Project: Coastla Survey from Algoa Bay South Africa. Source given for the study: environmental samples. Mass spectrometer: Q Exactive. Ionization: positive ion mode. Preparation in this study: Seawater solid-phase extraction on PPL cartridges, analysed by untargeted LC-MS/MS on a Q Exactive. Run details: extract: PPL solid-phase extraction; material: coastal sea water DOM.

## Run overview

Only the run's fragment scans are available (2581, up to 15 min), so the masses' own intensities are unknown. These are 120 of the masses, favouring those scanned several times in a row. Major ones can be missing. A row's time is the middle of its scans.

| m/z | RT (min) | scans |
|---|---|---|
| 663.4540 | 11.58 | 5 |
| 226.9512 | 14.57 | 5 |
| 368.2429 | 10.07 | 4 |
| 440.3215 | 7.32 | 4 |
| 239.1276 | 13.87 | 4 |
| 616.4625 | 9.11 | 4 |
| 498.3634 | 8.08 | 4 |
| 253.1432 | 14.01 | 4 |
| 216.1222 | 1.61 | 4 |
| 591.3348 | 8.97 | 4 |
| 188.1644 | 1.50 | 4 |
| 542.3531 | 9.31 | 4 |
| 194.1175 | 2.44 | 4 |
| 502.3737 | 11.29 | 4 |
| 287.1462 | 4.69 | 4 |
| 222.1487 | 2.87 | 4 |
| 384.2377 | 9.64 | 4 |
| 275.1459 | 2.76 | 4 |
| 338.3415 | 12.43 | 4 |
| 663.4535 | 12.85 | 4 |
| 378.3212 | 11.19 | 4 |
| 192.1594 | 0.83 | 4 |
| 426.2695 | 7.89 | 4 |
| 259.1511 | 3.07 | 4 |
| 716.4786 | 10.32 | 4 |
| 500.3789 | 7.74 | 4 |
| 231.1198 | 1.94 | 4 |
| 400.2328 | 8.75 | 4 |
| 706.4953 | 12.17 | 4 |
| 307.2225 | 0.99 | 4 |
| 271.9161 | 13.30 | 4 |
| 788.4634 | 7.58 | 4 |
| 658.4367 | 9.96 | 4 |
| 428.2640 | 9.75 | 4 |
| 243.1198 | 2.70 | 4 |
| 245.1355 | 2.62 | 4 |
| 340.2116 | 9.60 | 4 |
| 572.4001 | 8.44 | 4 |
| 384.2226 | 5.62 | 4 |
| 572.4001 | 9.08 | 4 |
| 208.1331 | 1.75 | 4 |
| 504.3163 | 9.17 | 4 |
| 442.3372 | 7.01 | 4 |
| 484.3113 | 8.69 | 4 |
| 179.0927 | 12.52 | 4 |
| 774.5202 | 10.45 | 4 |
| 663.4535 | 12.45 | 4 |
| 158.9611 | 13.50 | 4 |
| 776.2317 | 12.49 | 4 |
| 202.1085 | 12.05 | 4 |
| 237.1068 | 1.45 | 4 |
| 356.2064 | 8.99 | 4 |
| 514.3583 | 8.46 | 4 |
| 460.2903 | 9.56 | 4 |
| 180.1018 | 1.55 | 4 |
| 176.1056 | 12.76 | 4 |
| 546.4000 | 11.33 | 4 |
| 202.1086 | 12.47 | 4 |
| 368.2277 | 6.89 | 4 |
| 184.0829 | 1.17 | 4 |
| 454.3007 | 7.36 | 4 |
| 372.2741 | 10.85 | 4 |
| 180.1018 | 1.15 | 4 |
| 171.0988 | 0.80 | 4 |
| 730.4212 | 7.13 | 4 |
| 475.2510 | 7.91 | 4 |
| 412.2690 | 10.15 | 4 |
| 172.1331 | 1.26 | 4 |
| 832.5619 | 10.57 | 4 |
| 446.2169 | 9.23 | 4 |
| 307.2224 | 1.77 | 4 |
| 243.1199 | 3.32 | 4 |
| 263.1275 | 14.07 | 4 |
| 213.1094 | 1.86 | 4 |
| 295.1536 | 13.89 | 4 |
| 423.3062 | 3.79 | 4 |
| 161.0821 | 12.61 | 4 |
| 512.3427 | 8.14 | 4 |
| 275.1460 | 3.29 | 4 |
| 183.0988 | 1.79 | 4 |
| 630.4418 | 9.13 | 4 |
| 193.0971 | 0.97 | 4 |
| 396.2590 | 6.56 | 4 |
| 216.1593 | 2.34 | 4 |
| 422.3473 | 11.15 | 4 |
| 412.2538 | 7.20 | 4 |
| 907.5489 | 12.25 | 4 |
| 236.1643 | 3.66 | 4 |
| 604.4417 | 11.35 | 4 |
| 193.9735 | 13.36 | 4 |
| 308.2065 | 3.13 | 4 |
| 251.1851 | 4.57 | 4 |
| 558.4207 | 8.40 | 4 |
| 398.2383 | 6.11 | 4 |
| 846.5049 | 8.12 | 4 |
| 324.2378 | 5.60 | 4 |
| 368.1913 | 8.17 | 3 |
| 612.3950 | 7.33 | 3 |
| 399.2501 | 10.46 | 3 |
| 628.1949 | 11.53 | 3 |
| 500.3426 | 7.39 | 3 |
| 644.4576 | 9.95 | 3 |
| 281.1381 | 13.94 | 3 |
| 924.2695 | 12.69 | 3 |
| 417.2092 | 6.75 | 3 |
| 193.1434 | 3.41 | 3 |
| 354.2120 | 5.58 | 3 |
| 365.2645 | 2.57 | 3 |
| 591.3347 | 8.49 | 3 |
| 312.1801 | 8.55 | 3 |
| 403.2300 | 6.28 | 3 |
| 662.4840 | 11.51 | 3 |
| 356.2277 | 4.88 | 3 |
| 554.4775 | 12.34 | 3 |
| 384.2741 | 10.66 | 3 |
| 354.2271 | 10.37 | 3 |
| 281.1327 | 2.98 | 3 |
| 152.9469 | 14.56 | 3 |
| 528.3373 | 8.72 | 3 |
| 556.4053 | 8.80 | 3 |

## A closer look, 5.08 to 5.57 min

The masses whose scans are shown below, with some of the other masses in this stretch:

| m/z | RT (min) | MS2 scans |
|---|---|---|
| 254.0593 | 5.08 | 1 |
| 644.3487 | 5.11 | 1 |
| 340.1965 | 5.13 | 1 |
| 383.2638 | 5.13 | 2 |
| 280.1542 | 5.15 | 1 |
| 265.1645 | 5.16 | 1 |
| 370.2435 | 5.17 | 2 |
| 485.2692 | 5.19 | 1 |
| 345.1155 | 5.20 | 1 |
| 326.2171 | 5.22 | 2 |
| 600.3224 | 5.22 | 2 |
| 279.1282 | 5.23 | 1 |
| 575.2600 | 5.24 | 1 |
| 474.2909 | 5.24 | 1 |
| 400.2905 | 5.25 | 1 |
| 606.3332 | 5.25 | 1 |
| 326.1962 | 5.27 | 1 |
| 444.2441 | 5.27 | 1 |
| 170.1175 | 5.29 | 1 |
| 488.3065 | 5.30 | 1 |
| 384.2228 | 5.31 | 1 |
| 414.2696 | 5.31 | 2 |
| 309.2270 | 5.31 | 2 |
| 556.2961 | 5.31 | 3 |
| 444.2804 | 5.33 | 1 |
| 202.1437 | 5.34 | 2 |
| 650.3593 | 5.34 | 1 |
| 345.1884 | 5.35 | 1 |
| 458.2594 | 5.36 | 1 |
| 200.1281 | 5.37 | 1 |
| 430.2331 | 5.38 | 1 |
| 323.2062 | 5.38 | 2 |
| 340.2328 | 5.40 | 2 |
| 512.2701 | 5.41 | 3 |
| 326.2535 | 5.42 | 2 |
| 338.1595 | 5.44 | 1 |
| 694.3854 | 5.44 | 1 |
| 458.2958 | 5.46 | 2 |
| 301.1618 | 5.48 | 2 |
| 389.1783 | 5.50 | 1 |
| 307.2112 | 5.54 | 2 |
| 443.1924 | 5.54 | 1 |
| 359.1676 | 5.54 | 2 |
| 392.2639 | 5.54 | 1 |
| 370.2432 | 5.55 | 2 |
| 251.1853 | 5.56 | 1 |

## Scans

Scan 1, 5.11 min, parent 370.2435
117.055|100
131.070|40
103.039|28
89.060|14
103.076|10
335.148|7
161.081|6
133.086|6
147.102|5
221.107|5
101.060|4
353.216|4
Ion C16H36NO8+, likely [M+NH4]+ of C16H32O8; structure open. Likely class: Carboxylic acids and derivatives.

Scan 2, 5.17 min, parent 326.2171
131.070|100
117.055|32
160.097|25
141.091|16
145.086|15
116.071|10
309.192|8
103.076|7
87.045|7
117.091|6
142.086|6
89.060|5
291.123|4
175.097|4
The ion is C14H32NO7+.

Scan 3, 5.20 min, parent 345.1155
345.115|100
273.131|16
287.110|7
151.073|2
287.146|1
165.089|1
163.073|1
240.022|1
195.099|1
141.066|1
Tentative composition C13H22NaO9+. This ion alone may not settle the call.

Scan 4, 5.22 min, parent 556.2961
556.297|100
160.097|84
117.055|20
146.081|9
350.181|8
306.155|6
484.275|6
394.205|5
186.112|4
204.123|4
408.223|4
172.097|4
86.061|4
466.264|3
The ion is best explained as C24H46NO13+.

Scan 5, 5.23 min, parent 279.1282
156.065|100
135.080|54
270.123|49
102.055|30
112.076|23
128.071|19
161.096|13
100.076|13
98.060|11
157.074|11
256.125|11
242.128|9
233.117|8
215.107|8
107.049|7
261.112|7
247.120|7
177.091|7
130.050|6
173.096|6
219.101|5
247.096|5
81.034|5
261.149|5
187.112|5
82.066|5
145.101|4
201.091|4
By mass alone: 130.050 C5H8NO3+, 112.076 C6H10NO+, 100.076 C5H10NO+, 98.060 C5H8NO+. Formula: undetermined. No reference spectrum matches.

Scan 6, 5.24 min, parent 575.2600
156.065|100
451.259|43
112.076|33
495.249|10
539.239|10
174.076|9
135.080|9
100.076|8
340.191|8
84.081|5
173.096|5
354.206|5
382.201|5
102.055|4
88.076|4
By mass alone: 174.076 C7H12NO4+, 156.065 C7H10NO3+, 135.080 C9H11O+, 112.076 C6H10NO+, 100.076 C5H10NO+. Ranked ion formulas (unconfirmed): C29H39N2O10+ 0.20. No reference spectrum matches.

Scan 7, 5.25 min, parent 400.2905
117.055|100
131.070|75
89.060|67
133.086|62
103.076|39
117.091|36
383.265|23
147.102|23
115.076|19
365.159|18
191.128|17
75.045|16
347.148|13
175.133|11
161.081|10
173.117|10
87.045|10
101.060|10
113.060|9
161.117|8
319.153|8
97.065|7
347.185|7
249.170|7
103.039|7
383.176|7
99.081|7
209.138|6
Ion C18H42NO8+, likely [M+NH4]+ of C18H38O8; structure open.

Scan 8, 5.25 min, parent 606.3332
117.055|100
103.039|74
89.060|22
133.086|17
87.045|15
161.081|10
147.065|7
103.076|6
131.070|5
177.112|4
[M+NH4]+ of C25H48O15, probably COC(=O)COCCOCCOCCOCCOCCOCCOCCOCCOCCOCCOCC(=O)O.
Possible structures for C25H48O15 [M+NH4]+ (probability): 0.71 COC(=O)COCCOCCOCCOCCOCCOCCOCCOCCOCCOCCOCC(=O)O; 0.29 something else

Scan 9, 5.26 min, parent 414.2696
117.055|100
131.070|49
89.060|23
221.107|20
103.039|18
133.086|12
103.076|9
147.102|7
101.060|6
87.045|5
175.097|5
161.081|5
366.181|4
Ion C18H40NO9+, likely [M+NH4]+ of C18H36O9; structure open.
Possible structures for C18H36O9 [M+NH4]+ (probability): 0.19 COC(=O)COCCOCCOCCOCCOCCOCCOC(C)C; 0.08 CCOCCOCCOCCOCCOCCOCCOCCC(=O)OC; 0.73 something else

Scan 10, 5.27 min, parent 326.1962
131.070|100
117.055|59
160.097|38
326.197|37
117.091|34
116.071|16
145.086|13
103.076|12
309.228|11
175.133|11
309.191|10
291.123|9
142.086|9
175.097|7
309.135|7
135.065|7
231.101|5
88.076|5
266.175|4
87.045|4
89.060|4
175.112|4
By mass alone: 160.097 C7H14NO3+, 131.070 C6H11O3+, 117.091 C6H13O2+, 117.055 C5H9O3+, 116.071 C5H10NO2+. Ranked ion formulas (unconfirmed): C17H28NO5+ 0.79. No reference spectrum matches.

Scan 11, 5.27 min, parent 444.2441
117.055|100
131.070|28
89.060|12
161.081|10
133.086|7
Ion C18H38NO11+, likely [M+NH4]+ of C18H34O11; structure open. Likely class: Carboxylic acids and derivatives.
Possible structures for C18H34O11 [M+NH4]+ (probability): 0.49 COC(=O)COCCOCCOCCOCCOCCOCCOCC(=O)OC; 0.15 O=C(O)CCOCCOCCOCCOCCOCCOCCOCCC(=O)O; 0.04 COC(=O)CCOCCOCCOCCOCCOCCOCCOCC(=O)O; 0.32 something else

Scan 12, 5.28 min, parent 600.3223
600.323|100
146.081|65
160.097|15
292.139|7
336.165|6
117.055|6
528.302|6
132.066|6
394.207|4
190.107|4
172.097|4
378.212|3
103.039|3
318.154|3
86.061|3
By mass alone: 172.097 C8H14NO3+, 160.097 C7H14NO3+, 146.081 C6H12NO3+, 132.066 C5H10NO3+, 117.055 C5H9O3+. Ranked ion formulas (unconfirmed): C26H50NO14+ 0.78. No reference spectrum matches.

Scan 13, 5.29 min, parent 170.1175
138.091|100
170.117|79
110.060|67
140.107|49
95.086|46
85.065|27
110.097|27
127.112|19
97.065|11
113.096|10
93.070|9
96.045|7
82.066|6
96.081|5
The ion is C9H16NO2+.

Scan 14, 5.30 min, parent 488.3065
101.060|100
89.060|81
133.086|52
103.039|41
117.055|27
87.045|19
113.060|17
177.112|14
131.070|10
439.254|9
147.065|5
Ion C21H46NO11+, likely [M+NH4]+ of C21H42O11; structure open.

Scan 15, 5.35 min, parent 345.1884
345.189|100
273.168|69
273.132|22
Ion C15H30NaO7+, likely [M+Na]+ of C15H30O7; structure open.
Possible structures for C15H30O7 [M+Na]+ (probability): 0.10 CCCCOCCOCCOCCOCCOCCC(=O)O; 0.10 CC(O)COC(C)COC(C)COC(C)COCCC(=O)O; 0.07 CC(O)COC(C)COC(C)COC(C)COC(C)C(=O)O (in silico); 0.73 something else

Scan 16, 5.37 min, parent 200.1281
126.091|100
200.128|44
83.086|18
Ion C10H18NO3+, likely [M+H]+ of C10H17NO3; structure open.

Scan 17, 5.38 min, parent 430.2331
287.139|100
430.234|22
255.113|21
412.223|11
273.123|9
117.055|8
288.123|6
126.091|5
The ion is C23H32N3O5+.

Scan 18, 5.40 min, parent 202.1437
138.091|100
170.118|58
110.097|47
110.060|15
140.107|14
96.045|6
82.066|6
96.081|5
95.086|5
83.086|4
Ion C10H20NO3+, likely [M+H]+ of C10H19NO3; structure open.

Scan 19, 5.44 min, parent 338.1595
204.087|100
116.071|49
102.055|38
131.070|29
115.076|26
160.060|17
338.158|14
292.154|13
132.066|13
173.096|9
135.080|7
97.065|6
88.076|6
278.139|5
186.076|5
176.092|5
Ion C17H24NO6+, likely [M+H]+ of C17H23NO6; structure open. Likely class: Carboxylic acids and derivatives.

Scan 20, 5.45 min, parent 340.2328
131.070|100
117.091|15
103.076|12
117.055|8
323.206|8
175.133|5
Elutes with scan 15, and together they fit one molecule, C15H30O7, as [M+Na]+ there and [M+NH4]+ here. That would make the ion C15H34NO7+.
Possible structures for C15H30O7 [M+NH4]+ (probability): 0.16 CC(O)COC(C)COC(C)COC(C)COC(C)C(=O)O (in silico); 0.84 something else

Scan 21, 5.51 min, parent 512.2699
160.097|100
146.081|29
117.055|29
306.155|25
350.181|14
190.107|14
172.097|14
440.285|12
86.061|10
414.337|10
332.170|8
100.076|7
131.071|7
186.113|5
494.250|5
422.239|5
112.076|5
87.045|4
By mass alone: 172.097 C8H14NO3+, 160.097 C7H14NO3+, 146.081 C6H12NO3+, 117.055 C5H9O3+, 100.076 C5H10NO+. Ranked ion formulas (unconfirmed): C22H42NO12+ 0.78. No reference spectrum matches.

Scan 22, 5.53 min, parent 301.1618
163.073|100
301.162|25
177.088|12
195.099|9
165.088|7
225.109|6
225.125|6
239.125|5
Ion C11H21N6O4+, likely [M+H]+ of C11H20N6O4; structure open.
Possible structures (probability): 0.18 COCNc1nc(N(CO)COC)nc(N(CO)COC)n1 as [M+H-H2O]+; 0.07 COCNc1nc(NC(C)=O)nc(N(COC)COC)n1 as [M+H]+; 0.06 COCN(CO)c1nc(NCO)nc(N(COC)COC)n1 as [M+H-H2O]+; 0.04 COCNc1nc(N(C)COC)nc(N(C=O)COC)n1 as [M+H]+; 0.65 something else

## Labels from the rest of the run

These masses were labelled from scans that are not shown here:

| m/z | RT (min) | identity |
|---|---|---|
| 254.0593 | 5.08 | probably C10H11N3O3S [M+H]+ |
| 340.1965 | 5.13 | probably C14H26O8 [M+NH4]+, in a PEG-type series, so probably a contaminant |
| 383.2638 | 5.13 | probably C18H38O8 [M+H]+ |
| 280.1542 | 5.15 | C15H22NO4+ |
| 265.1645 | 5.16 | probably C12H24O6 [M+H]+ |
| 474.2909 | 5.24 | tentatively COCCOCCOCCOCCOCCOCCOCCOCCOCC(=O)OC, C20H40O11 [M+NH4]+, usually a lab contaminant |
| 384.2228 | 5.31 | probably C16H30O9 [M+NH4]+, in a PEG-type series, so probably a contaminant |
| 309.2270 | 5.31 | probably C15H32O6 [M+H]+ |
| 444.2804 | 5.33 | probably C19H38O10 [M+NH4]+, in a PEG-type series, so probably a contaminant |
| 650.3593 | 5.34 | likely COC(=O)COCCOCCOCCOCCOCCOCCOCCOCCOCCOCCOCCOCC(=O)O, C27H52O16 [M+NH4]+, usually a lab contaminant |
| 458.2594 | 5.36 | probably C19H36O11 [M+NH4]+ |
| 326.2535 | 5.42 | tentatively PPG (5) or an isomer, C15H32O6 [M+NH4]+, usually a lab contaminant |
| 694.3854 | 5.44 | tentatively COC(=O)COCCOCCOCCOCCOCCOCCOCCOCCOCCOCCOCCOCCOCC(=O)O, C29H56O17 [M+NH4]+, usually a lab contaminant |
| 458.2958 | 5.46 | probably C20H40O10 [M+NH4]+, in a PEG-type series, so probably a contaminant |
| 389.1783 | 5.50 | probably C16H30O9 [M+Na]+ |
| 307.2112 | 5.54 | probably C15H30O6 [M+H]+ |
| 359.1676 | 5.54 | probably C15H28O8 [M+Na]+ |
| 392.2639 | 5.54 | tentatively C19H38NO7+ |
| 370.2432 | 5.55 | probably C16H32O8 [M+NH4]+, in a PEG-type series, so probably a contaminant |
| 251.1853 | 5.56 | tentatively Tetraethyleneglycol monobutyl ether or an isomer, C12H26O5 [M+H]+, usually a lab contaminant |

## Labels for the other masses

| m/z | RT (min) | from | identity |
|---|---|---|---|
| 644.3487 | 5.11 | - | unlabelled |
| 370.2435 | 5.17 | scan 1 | probably C16H32O8 [M+NH4]+, in a PEG-type series, so probably a contaminant |
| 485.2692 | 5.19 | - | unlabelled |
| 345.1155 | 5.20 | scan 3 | tentatively C13H22NaO9+ |
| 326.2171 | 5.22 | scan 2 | C14H32NO7+, in a PEG-type series, so probably a contaminant |
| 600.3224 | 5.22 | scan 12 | unlabelled |
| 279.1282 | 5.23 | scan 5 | unlabelled |
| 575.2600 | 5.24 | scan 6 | unlabelled |
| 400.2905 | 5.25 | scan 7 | probably C18H38O8 [M+NH4]+ |
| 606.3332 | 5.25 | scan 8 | likely COC(=O)COCCOCCOCCOCCOCCOCCOCCOCCOCCOCCOCC(=O)O, C25H48O15 [M+NH4]+, usually a lab contaminant |
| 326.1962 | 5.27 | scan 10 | unlabelled |
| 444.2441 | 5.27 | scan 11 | probably C18H34O11 [M+NH4]+ |
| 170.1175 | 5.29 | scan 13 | C9H16NO2+ |
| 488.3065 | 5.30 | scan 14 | probably C21H42O11 [M+NH4]+, in a PEG-type series, so probably a contaminant |
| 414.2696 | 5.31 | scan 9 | probably C18H36O9 [M+NH4]+, in a PEG-type series, so probably a contaminant |
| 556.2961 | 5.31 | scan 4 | C24H46NO13+ |
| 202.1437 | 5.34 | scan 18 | probably C10H19NO3 [M+H]+ |
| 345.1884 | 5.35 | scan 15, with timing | probably [M+Na]+ of the molecule that gives 340.2328 (C15H30O7), in a PEG-type series, so probably a contaminant |
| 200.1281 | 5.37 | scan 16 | probably C10H17NO3 [M+H]+ |
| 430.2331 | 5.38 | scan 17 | C23H32N3O5+ |
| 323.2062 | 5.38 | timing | probably [M+H]+ of the molecule that gives 340.2328 (C15H30O7), in a PEG-type series, so probably a contaminant |
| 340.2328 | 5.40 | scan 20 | probably C15H30O7 [M+NH4]+, in a PEG-type series, so probably a contaminant |
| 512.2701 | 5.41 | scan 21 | unlabelled |
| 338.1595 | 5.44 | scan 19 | probably C17H23NO6 [M+H]+ |
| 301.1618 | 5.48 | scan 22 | probably C11H20N6O4 [M+H]+ |
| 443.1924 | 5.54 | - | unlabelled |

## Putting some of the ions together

- At 5.40 min, 3 masses probably come from one molecule, C15H30O7, in a PEG-type series, so probably a contaminant: 340.2328 [M+NH4]+, 323.2062 [M+H]+ and 345.1884 [M+Na]+.